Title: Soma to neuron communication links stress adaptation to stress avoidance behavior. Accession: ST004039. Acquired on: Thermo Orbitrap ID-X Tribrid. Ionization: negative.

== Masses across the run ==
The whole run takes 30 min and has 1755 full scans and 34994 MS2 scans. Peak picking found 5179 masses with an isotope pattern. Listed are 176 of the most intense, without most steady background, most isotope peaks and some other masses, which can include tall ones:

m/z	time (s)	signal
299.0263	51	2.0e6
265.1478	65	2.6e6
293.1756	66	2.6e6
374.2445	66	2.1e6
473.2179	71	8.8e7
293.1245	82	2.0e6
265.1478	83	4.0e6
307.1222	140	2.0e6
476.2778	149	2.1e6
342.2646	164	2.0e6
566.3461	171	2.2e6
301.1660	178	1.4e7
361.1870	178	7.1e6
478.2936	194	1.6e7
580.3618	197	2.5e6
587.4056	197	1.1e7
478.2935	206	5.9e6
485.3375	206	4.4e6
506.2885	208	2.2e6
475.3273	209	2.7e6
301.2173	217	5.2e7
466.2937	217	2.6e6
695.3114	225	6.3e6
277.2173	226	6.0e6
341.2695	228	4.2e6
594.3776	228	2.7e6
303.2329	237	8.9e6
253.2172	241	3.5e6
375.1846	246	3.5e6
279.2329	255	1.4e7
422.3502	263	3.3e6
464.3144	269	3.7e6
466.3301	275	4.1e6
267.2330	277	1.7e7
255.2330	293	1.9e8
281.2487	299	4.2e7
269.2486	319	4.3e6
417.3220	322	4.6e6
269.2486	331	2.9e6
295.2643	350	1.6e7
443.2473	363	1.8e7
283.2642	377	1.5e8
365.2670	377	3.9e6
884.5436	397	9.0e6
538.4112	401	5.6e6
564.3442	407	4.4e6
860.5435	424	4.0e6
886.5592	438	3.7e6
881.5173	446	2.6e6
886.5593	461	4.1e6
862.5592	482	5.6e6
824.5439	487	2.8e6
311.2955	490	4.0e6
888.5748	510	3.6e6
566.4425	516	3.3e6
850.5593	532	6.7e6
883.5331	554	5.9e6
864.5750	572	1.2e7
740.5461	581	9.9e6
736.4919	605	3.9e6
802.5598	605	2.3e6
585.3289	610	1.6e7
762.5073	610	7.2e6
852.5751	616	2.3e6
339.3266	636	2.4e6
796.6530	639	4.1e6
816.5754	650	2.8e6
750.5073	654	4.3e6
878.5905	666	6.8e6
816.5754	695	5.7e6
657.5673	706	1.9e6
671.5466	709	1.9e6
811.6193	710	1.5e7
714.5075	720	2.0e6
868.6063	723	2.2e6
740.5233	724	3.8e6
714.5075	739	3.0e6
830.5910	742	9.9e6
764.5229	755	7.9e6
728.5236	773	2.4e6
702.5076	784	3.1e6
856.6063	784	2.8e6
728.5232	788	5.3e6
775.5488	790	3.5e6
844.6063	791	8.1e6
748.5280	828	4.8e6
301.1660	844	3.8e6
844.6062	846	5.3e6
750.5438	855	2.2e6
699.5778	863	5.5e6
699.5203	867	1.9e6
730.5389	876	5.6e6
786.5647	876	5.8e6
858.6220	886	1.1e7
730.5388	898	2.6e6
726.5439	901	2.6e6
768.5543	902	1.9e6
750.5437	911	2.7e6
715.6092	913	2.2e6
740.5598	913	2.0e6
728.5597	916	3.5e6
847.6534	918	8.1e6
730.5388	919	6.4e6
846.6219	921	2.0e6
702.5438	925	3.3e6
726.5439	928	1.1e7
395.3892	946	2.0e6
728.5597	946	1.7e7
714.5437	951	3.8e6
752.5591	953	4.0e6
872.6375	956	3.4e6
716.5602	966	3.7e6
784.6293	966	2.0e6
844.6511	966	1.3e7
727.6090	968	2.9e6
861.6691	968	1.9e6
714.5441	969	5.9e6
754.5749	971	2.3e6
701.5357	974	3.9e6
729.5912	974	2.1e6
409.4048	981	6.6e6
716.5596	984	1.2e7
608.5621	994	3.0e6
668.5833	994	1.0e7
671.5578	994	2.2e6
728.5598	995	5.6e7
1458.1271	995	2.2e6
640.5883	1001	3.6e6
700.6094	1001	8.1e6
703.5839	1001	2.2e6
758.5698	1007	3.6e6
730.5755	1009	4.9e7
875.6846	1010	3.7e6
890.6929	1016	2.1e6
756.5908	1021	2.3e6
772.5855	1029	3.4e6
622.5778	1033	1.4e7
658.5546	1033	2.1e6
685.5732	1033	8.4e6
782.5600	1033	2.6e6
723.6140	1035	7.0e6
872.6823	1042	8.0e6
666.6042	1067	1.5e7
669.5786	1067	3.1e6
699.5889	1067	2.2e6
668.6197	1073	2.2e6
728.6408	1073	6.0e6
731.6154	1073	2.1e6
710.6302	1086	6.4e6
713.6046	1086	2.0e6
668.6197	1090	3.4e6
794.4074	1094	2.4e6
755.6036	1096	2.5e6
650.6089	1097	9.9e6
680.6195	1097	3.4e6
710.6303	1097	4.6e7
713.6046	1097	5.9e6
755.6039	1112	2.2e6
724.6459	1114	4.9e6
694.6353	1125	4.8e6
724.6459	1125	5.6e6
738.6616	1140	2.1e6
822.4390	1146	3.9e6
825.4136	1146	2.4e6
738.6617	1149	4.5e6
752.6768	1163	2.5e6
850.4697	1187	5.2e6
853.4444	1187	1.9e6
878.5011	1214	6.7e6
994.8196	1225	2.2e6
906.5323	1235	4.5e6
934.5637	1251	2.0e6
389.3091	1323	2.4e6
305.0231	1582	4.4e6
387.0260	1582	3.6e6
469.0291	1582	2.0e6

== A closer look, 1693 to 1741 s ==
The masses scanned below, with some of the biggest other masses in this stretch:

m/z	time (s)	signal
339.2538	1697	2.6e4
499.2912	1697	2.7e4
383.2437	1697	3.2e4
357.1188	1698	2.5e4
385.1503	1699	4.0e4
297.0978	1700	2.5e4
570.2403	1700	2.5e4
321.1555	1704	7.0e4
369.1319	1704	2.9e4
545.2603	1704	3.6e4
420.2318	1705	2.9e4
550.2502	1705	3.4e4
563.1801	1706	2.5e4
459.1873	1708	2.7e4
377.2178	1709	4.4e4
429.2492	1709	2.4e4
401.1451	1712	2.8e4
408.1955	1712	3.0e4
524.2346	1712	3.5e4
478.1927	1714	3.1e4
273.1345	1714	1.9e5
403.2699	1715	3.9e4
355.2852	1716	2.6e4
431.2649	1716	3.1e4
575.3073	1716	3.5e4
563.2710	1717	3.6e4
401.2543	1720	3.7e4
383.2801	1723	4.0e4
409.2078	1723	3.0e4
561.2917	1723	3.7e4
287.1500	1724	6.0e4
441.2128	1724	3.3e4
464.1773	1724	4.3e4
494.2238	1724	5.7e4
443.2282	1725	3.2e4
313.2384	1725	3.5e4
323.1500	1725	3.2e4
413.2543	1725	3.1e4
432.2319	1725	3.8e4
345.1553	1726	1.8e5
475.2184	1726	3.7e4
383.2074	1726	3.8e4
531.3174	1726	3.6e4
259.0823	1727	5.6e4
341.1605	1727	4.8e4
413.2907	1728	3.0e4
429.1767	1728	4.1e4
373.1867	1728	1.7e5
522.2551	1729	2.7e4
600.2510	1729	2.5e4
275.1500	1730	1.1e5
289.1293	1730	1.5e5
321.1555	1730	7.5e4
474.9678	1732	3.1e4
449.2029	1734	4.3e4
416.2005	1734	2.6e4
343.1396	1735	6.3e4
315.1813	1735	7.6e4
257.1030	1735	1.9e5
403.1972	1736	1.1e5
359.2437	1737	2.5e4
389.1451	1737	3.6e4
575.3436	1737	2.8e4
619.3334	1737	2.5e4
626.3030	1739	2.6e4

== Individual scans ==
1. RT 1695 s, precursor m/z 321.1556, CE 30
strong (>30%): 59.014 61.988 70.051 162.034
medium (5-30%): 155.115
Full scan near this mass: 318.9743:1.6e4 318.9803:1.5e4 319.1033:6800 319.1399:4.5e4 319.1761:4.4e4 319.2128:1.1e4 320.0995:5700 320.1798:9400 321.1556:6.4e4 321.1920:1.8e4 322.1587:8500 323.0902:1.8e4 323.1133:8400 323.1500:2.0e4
The ion is C14H25O8-. A better scan would help confirm this.

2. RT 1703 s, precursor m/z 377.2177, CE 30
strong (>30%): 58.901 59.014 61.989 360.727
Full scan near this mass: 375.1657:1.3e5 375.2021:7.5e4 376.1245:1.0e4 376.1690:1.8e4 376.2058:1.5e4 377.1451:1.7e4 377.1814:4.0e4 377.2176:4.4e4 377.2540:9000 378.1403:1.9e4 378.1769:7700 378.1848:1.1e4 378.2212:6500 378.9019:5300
Tentative composition C18H33O8-. A better scan would help confirm this. Some main peaks are unassigned, so the spectrum may be mixed. The spectrum may be mixed.

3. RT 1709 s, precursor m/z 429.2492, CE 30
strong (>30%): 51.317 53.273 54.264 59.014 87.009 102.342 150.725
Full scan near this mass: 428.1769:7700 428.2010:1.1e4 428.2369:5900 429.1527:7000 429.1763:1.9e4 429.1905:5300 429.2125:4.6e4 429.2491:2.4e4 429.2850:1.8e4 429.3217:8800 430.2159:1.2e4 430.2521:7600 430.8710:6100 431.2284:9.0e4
Tentative composition C22H37O8-. Some main peaks are unassigned, so the spectrum may be mixed. The spectrum may be mixed.

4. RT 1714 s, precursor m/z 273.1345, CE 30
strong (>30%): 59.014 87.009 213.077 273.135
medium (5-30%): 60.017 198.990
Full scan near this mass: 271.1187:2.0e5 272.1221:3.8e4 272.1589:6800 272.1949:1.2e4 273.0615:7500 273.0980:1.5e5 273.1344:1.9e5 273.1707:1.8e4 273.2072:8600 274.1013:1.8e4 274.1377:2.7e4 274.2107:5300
Tentative composition C13H21O6-. Confidence 0.82. The spectrum may be mixed.
Annotated peaks: m/z 273.135 precursor | m/z 213.077 C10H13O5- | m/z 87.009 C3H3O3- | m/z 59.014 C2H3O2-

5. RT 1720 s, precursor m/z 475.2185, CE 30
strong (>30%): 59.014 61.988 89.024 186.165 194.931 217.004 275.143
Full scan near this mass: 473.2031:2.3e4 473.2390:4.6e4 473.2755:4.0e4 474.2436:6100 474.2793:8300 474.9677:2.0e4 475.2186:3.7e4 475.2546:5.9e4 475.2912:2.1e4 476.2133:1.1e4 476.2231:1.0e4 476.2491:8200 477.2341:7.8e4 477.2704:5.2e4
Tentative composition C22H35O11-. Another ion of the same compound would help confirm this. Some main peaks are unassigned, so the spectrum may be mixed. The spectrum may be mixed.

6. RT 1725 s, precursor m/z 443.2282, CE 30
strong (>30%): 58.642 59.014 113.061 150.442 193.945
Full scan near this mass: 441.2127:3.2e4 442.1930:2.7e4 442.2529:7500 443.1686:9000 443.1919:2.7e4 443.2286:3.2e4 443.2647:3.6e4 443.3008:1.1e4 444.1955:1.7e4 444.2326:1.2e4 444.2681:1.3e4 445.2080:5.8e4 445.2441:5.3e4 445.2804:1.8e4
Tentative composition C22H35O9-. Another ion of the same compound would help confirm this. Some main peaks are unassigned, so the spectrum may be mixed. The spectrum may be mixed.

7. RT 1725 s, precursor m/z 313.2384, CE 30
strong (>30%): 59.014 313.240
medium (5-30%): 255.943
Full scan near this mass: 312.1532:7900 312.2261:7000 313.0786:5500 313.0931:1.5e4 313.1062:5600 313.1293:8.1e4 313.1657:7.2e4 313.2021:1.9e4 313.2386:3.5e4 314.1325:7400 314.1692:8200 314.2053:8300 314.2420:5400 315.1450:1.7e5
The ion is C18H33O4-. A better scan would help confirm this. Confidence 0.93. The spectrum may be mixed.
Annotated peaks: m/z 313.240 precursor | m/z 59.014 C2H3O2-

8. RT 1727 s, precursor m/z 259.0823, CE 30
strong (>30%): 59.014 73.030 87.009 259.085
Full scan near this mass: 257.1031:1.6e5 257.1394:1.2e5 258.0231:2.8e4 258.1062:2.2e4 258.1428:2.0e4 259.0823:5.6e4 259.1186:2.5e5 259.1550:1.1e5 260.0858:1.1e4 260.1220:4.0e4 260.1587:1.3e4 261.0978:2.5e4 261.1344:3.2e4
Ion C11H15O7-, likely [M-H]- of C11H16O7; structure open. Confidence 0.72. The spectrum may be mixed.
Annotated peaks: m/z 259.085 precursor | m/z 87.009 C3H3O3- | m/z 73.030 C3H5O2- | m/z 59.014 C2H3O2-

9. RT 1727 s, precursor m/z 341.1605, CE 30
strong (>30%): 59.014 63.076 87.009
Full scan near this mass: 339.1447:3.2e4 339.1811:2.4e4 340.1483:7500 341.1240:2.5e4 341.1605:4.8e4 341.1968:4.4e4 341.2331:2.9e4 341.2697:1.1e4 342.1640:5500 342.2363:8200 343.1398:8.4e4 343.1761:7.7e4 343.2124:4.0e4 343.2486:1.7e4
Tentative composition C17H25O7-. A better scan would help confirm this. Confidence 0.88. The spectrum may be mixed.
Annotated peaks: m/z 87.009 C3H3O3- | m/z 59.014 C2H3O2-

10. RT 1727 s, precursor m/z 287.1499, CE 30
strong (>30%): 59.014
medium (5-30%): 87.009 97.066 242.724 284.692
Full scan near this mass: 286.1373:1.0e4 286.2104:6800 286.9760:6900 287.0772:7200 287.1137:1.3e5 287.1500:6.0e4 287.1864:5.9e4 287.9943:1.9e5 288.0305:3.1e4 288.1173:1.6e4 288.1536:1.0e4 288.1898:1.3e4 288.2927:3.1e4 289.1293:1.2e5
Ion C14H23O6-, likely [M-H]- of C14H24O6; structure open. Confidence 0.76. The spectrum may be mixed.
Annotated peaks: m/z 97.066 C6H9O- | m/z 87.009 C3H3O3- | m/z 59.014 C2H3O2-

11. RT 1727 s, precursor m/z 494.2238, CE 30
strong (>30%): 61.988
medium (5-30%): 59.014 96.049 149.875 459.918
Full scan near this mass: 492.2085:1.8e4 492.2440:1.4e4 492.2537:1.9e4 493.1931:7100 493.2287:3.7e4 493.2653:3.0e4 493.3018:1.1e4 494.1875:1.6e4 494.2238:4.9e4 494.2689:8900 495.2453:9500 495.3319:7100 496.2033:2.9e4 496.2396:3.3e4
Ranked ion formulas (unconfirmed): C21H36NO12-, score 0.56.

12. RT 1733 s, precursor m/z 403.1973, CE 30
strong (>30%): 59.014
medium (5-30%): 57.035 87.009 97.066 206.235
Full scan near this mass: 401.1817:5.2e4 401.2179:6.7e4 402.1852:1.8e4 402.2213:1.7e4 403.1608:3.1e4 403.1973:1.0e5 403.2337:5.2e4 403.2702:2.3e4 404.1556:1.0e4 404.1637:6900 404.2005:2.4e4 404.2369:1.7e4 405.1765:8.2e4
The ion is C19H31O9-. Confidence 1.00.
Annotated peaks: m/z 97.066 C6H9O- | m/z 87.009 C3H3O3- | m/z 59.014 C2H3O2- | m/z 57.035 C3H5O-

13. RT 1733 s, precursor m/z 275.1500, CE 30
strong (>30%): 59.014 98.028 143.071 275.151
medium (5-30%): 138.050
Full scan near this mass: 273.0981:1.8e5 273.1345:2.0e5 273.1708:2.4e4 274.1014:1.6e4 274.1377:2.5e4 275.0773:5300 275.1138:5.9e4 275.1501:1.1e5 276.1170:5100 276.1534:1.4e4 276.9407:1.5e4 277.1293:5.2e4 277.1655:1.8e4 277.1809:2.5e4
The ion is C13H23O6-. Confidence 0.90.
Annotated peaks: m/z 275.151 precursor | m/z 143.071 C7H11O3- | m/z 59.014 C2H3O2-

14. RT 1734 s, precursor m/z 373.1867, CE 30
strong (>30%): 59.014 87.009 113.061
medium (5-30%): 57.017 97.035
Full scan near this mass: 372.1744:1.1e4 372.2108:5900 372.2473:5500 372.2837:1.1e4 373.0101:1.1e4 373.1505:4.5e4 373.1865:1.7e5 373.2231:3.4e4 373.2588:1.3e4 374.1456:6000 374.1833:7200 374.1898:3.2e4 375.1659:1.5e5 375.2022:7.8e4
Tentative composition C18H29O8-. Confidence 0.85.
Annotated peaks: m/z 113.061 C6H9O2- | m/z 87.009 C3H3O3- | m/z 59.014 C2H3O2-

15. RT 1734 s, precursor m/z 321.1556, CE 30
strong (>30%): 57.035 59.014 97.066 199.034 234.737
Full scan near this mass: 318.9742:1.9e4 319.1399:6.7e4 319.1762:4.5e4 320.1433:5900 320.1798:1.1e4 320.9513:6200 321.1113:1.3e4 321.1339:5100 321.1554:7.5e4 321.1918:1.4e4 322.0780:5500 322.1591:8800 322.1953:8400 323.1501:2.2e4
The ion is C14H25O8-. Confidence 0.92.
Annotated peaks: m/z 97.066 C6H9O- | m/z 59.014 C2H3O2- | m/z 57.035 C3H5O-

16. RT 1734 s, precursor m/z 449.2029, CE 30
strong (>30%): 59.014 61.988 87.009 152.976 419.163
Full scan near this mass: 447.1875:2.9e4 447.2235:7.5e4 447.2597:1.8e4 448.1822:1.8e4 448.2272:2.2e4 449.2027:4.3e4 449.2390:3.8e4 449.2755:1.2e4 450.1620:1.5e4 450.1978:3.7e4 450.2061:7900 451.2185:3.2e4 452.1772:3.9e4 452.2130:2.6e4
Tentative composition C20H33O11-. Another ion of the same compound would help confirm this. Some main peaks are unassigned, so the spectrum may be mixed. The spectrum may be mixed.

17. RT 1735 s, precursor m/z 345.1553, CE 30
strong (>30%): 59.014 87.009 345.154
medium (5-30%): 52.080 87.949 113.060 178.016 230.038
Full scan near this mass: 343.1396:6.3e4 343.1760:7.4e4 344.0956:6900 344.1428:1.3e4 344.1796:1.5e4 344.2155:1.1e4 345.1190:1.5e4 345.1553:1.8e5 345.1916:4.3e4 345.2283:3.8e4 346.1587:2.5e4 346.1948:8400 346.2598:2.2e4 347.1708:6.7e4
The ion is C16H25O8-. Confidence 0.97.
Annotated peaks: m/z 345.154 precursor | m/z 113.060 C6H9O2- | m/z 87.009 C3H3O3- | m/z 59.014 C2H3O2-

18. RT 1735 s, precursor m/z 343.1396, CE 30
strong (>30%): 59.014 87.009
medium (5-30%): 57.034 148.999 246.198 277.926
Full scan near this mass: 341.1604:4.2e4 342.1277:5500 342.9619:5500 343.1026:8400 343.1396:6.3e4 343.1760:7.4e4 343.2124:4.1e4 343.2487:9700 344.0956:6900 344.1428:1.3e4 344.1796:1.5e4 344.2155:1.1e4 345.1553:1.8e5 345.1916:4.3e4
The ion is C16H23O8-. Confidence 0.99.
Annotated peaks: m/z 87.009 C3H3O3- | m/z 59.014 C2H3O2- | m/z 57.034 C3H5O-

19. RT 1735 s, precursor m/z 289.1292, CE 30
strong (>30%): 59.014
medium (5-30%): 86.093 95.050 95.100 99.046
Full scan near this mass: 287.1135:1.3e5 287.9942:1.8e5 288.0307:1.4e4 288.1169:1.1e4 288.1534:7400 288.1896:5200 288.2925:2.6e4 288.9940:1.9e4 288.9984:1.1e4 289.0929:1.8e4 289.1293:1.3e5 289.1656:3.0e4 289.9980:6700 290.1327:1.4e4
Tentative composition C13H21O7-. Confidence 0.85.
Annotated peaks: m/z 99.046 C5H7O2- | m/z 95.050 C6H7O- | m/z 59.014 C2H3O2-

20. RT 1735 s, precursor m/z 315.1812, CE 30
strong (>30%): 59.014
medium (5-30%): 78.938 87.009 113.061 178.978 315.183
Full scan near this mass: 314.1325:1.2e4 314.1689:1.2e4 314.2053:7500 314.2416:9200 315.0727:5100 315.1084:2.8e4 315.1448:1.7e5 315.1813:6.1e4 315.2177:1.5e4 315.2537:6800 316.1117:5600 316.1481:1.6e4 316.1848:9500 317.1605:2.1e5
The ion is C16H27O6-. Confidence 0.99.
Annotated peaks: m/z 315.183 precursor | m/z 113.061 C6H9O2- | m/z 87.009 C3H3O3- | m/z 59.014 C2H3O2-

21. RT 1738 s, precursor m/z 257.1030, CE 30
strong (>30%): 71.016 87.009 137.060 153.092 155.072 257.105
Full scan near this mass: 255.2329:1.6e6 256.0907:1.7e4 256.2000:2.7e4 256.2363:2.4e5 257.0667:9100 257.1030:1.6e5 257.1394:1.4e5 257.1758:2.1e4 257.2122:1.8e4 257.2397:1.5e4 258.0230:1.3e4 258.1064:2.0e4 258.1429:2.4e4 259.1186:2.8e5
The ion is C12H17O6-. Confidence 0.97.
Annotated peaks: m/z 257.105 precursor | m/z 155.072 C8H11O3- | m/z 153.092 C9H13O2- | m/z 137.060 C8H9O2- | m/z 87.009 C3H3O3-

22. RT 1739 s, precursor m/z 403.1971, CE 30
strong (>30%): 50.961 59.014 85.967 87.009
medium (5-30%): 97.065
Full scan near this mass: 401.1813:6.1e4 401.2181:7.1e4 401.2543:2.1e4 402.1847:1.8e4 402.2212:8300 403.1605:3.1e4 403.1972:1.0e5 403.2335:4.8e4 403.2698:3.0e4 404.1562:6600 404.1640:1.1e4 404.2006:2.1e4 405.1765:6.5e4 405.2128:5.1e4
The ion is C19H31O9-. Confidence 0.94.
Annotated peaks: m/z 97.065 C6H9O- | m/z 87.009 C3H3O3- | m/z 59.014 C2H3O2-

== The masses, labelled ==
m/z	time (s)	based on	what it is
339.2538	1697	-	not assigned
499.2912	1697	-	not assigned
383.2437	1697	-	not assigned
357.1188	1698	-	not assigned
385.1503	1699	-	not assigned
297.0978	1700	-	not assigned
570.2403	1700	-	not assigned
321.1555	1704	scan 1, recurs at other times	probably C14H25O8- (perhaps background, or a peak's tail)
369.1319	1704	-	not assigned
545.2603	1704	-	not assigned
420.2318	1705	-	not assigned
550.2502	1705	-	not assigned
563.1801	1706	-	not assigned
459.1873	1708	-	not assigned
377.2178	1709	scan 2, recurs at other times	tentatively C18H33O8- (the spectrum may be mixed) (perhaps background, or a peak's tail)
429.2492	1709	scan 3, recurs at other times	tentatively C22H37O8- (the spectrum may be mixed) (perhaps background, or a peak's tail)
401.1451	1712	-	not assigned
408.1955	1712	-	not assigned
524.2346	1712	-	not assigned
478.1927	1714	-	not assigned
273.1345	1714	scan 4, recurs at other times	tentatively C13H21O6- (the spectrum may be mixed) (perhaps background, or a peak's tail)
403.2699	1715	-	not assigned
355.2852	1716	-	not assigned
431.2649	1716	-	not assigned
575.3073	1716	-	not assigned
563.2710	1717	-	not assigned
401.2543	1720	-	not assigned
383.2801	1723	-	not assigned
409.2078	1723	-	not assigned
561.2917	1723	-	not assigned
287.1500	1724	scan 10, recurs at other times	probably C14H24O6 [M-H]- (the spectrum may be mixed) (perhaps background, or a peak's tail)
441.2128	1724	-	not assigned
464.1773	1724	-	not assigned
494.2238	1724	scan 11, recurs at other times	not assigned (perhaps background, or a peak's tail)
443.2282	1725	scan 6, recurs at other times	tentatively C22H35O9- (the spectrum may be mixed) (perhaps background, or a peak's tail)
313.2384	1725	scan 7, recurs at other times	probably C18H33O4- (the spectrum may be mixed) (perhaps background, or a peak's tail)
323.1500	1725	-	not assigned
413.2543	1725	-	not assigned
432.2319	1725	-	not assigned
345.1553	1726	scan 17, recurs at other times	C16H25O8- (perhaps background, or a peak's tail)
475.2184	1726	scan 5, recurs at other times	tentatively C22H35O11- (the spectrum may be mixed) (perhaps background, or a peak's tail)
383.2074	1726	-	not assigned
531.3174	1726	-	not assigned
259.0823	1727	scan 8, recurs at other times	probably C11H16O7 [M-H]- (the spectrum may be mixed) (perhaps background, or a peak's tail)
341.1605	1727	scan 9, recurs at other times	tentatively C17H25O7- (the spectrum may be mixed) (perhaps background, or a peak's tail)
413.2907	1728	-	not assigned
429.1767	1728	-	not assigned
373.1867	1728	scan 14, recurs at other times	tentatively C18H29O8- (perhaps background, or a peak's tail)
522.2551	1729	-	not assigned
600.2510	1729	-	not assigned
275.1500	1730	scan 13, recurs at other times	C13H23O6- (perhaps background, or a peak's tail)
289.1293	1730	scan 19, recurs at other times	tentatively C13H21O7- (perhaps background, or a peak's tail)
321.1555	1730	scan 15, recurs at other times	C14H25O8- (perhaps background, or a peak's tail)
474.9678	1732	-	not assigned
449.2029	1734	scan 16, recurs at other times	tentatively C20H33O11- (the spectrum may be mixed) (perhaps background, or a peak's tail)
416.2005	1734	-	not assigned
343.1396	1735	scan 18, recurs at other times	C16H23O8- (perhaps background, or a peak's tail)
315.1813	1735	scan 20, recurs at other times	C16H27O6- (perhaps background, or a peak's tail)
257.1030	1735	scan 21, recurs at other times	C12H17O6- (perhaps background, or a peak's tail)
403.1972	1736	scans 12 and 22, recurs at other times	C19H31O9- (perhaps background, or a peak's tail)
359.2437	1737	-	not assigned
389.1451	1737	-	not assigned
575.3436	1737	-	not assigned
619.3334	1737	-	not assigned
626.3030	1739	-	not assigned